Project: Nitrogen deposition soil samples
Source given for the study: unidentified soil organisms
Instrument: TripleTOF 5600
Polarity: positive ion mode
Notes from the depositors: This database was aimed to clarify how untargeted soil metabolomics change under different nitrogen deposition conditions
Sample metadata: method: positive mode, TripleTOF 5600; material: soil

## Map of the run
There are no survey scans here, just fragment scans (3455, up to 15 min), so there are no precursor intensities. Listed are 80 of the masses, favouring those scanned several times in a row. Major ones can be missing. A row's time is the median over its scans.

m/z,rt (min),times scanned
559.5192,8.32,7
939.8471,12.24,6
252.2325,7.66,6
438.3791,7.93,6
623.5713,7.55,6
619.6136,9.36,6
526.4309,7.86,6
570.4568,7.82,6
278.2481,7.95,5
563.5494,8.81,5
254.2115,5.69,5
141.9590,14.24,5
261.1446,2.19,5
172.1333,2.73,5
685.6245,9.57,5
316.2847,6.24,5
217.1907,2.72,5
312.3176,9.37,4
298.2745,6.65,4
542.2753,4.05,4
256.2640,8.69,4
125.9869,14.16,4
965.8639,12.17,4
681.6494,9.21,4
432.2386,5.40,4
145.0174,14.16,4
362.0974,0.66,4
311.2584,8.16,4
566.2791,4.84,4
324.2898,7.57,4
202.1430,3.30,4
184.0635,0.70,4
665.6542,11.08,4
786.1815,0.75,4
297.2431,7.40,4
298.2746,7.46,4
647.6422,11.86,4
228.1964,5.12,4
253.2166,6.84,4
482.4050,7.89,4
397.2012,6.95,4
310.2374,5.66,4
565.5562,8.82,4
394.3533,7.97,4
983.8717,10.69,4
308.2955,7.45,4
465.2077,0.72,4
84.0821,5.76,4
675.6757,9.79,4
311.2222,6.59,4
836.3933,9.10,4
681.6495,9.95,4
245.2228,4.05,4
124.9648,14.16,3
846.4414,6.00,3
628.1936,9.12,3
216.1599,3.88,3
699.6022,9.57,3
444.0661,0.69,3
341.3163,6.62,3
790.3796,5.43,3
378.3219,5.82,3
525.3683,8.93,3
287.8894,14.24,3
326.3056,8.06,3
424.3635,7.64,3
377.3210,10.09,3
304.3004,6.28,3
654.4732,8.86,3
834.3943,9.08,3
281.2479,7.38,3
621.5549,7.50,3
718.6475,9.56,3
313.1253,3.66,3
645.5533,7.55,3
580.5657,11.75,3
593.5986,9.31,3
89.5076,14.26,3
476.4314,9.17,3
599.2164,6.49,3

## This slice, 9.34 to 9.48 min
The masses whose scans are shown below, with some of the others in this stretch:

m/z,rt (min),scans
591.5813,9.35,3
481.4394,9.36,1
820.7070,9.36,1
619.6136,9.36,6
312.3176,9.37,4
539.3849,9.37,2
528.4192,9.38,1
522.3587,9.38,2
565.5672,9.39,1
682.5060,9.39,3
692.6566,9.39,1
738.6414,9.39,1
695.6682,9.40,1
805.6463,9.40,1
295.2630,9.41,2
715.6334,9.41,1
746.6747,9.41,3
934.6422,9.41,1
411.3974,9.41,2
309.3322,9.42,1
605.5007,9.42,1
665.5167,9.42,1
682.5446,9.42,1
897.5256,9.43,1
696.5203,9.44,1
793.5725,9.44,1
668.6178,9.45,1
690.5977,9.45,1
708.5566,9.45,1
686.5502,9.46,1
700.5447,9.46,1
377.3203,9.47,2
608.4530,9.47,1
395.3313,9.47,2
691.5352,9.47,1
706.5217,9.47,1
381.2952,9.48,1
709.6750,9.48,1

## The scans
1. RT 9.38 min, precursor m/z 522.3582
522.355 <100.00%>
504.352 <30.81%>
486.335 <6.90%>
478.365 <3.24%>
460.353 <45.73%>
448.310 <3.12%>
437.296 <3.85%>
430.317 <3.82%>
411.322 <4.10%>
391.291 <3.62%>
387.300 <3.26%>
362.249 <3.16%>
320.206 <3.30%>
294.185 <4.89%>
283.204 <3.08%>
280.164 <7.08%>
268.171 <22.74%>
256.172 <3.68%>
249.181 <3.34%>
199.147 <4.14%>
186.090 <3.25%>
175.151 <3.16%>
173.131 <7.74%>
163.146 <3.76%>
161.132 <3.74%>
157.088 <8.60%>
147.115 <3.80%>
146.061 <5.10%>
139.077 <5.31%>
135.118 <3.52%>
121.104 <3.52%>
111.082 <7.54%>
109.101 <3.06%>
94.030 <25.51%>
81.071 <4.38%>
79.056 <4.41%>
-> Mass differences fit 2 H2O to 486.335. Low-mass fragments fit 135.118 C10H15+, 94.030 C5H4NO+, 81.071 C6H9+.

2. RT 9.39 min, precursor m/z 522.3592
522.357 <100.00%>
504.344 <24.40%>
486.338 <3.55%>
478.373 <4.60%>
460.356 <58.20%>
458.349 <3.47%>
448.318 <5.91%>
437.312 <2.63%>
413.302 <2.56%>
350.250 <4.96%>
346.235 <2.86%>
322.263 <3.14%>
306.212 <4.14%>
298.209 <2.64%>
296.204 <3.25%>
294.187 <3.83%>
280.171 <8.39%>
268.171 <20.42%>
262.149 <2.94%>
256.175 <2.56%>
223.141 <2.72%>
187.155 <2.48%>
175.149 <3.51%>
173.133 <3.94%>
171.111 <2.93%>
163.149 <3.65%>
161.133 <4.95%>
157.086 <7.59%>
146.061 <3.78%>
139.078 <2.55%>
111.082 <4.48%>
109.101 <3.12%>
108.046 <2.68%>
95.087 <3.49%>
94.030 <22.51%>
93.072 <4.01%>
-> Ion formula probably C33H48NO4+.

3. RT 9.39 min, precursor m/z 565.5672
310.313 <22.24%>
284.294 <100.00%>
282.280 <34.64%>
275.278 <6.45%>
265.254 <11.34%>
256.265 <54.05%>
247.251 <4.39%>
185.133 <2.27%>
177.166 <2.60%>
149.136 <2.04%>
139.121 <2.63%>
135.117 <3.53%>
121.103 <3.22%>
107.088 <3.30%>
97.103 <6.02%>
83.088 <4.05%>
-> The ion is C36H73N2O2+.
Chance of each structure for C36H72N2O2 [M+H]+: CCCCCCCCCCCCCCCCCC(=O)NC(C)NC(=O)CCCCCCCCCCCCCCC (in silico), p=0.15; none of these, p=0.85

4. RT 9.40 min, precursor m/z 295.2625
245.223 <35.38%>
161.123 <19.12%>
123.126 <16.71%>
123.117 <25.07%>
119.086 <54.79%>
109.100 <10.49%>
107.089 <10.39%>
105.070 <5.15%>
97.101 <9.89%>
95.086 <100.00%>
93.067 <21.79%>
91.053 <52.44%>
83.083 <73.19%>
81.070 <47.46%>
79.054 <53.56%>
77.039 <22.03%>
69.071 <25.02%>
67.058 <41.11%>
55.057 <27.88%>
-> Ion C19H35O2+, likely [M+H]+ of C19H34O2; structure open.

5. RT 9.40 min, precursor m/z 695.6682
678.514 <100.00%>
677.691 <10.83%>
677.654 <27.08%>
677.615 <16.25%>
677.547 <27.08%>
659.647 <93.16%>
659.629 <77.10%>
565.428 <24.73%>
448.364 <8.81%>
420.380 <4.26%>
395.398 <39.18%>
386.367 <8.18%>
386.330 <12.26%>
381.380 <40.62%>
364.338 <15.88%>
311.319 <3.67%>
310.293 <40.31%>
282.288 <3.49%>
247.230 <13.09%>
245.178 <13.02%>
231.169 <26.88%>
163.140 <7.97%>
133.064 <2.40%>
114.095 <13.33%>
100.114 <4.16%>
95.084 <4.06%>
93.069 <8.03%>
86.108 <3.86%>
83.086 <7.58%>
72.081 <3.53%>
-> Mass differences fit 2 H2O to 659.647. Low-mass fragments fit 83.086 C6H11+.

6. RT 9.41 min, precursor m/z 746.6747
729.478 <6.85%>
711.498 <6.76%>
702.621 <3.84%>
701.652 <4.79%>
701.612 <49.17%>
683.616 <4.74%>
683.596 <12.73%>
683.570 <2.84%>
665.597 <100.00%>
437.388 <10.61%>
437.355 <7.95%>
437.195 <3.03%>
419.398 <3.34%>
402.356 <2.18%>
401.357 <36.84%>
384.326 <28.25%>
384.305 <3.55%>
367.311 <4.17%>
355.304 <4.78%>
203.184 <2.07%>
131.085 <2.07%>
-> Ion formula probably C46H88N3O4+. Another ion of the same compound would help confirm this.

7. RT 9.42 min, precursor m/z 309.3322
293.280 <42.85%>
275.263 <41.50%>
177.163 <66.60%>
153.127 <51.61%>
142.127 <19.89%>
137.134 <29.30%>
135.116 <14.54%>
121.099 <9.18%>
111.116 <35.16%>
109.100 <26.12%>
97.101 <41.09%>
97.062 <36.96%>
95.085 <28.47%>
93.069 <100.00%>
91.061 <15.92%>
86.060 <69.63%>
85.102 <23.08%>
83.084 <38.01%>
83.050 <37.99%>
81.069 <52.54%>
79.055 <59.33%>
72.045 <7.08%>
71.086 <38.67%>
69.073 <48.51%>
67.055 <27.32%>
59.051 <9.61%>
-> Low-mass fragments fit 97.101 C7H13+, 86.060 C4H8NO+, 83.050 C5H7O+, 79.055 C6H7+, 71.086 C5H11+.

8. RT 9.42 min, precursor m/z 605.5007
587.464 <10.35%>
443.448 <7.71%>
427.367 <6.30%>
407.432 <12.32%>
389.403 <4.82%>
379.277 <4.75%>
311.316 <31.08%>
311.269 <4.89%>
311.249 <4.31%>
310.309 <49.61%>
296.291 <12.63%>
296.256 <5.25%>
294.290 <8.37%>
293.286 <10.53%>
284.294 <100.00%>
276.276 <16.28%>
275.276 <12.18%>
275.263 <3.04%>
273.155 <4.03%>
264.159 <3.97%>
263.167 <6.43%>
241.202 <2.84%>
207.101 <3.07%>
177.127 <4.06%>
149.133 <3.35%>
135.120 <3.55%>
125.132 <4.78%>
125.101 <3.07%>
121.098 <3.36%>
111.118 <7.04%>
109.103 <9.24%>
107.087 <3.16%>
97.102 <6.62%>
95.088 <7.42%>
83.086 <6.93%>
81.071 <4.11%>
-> Ion formula probably C34H69O8+. A better scan would help confirm this. Much of the strong signal is not assigned to this ion.

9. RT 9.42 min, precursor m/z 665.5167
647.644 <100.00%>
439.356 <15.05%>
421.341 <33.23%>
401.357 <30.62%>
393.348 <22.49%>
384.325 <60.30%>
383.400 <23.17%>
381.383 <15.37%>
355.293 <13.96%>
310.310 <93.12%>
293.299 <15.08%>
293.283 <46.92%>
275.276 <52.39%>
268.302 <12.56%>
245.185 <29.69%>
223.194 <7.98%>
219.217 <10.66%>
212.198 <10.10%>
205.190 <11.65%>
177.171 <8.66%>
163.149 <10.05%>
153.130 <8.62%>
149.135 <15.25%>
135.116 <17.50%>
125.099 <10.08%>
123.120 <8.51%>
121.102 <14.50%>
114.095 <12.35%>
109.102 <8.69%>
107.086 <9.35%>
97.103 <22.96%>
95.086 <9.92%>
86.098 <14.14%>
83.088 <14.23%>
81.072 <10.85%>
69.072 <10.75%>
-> Ion C37H69N4O6+, likely [M+H]+ of C37H68N4O6; structure open. A better scan would help confirm this.

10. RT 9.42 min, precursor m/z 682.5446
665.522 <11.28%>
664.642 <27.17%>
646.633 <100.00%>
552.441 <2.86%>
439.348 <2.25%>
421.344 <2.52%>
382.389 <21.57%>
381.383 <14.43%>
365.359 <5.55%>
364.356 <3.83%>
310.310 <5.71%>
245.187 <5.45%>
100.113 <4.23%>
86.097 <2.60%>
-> Elutes with scan 9, and together they fit one molecule, C37H68N4O6, as [M+H]+ there and [M+NH4]+ here. That would make the ion C37H72N5O6+.

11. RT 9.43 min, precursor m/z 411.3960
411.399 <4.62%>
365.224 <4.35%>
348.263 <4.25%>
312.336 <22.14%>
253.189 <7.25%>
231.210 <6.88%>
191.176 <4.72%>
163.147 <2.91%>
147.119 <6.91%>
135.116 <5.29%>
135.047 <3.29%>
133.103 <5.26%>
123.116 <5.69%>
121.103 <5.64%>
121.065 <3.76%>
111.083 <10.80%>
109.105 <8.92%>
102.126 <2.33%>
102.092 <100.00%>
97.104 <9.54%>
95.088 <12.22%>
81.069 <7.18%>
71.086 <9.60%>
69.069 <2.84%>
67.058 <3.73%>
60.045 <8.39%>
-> The ion is C25H51N2O2+. A better scan would help confirm this.

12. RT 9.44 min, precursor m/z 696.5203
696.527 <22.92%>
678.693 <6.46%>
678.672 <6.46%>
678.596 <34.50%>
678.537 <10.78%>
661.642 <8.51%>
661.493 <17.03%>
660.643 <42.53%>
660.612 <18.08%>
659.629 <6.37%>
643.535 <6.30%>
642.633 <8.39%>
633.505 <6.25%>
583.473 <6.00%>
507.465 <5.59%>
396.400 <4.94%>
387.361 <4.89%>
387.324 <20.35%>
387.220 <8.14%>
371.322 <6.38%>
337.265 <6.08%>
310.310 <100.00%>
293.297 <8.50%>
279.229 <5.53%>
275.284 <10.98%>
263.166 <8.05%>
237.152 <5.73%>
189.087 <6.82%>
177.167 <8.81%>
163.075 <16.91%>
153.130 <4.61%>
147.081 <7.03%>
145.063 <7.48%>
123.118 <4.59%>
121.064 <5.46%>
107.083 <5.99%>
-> Ion formula probably C43H70NO6+.

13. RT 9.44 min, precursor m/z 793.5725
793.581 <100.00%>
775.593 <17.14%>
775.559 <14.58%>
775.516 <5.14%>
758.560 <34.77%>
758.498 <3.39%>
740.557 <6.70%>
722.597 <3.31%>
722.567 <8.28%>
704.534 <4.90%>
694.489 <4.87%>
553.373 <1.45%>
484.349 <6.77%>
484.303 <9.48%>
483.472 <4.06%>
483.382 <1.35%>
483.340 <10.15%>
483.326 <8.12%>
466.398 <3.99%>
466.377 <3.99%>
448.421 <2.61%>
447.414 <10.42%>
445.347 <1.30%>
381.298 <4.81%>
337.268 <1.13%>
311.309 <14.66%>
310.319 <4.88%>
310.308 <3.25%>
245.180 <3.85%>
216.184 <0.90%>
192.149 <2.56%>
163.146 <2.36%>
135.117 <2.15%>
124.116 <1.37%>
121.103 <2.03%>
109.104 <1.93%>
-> Mass differences fit H2O to 775.559. Low-mass fragments fit 135.117 C10H15+.

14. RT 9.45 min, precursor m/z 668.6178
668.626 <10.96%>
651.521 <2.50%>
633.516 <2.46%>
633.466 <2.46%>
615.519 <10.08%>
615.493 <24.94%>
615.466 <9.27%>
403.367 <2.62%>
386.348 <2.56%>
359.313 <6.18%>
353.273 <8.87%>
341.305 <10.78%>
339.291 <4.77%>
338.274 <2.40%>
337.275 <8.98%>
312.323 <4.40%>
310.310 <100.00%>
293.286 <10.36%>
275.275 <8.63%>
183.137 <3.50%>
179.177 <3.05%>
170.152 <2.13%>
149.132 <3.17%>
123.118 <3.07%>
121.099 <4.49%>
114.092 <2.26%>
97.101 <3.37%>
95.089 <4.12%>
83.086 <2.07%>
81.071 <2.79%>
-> The ion is C41H82NO5+.

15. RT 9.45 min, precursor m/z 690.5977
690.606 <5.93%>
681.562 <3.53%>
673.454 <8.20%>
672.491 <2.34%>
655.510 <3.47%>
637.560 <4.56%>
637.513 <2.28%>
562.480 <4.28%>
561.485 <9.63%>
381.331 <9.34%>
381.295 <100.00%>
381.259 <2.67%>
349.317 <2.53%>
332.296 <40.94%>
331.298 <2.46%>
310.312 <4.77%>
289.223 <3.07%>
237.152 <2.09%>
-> The ion is C41H81NNaO5+. Another ion of the same compound would help confirm this.

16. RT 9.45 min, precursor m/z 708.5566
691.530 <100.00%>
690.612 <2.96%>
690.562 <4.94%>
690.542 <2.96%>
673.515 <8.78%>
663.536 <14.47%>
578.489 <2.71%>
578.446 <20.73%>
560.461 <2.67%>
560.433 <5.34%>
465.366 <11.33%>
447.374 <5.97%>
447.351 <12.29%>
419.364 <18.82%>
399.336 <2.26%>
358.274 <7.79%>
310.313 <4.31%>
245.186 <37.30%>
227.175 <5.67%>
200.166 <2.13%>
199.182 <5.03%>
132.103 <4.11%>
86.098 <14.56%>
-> Mass differences fit NH3 to 691.530, CH3NO to 663.536. Low-mass fragments fit 86.098 C5H12N+. Formula candidates: C40H74N3O7+ 0.10.

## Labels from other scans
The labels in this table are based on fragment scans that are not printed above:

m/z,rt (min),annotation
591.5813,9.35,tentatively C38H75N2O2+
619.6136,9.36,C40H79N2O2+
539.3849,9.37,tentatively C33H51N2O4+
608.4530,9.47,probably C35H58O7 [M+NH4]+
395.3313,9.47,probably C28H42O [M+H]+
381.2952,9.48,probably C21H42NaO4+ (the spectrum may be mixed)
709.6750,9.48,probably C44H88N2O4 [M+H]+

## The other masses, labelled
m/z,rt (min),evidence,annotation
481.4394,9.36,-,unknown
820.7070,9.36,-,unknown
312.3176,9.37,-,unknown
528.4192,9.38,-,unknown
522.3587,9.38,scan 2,tentatively C33H48NO4+
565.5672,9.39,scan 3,C36H73N2O2+
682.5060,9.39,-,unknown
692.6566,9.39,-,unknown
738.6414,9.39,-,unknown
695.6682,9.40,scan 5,unknown
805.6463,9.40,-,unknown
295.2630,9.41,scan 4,probably C19H34O2 [M+H]+
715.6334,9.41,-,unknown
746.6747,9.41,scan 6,tentatively C46H88N3O4+
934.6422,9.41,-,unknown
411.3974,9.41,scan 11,probably C25H51N2O2+
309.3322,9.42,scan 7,unknown
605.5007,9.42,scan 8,tentatively C34H69O8+ (the spectrum may be mixed)
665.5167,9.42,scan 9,probably C37H68N4O6 [M+H]+
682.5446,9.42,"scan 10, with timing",probably [M+NH4]+ of the molecule that gives 665.5167 (C37H68N4O6)
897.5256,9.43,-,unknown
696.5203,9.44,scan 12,tentatively C43H70NO6+
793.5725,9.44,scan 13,unknown
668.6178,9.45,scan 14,C41H82NO5+
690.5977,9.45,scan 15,probably C41H81NNaO5+
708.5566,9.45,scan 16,unknown
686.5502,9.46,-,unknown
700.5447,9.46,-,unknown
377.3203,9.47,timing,probably [M+H-H2O]+ of the molecule that gives 395.3313 (C28H42O)
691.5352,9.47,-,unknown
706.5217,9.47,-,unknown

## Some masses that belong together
- At 9.42 min, 2 masses probably come from one molecule, C37H68N4O6: 665.5167 [M+H]+ and 682.5446 [M+NH4]+.
- At 9.47 min, 2 masses probably come from one molecule, C28H42O: 395.3313 [M+H]+ and 377.3203 [M+H-H2O]+.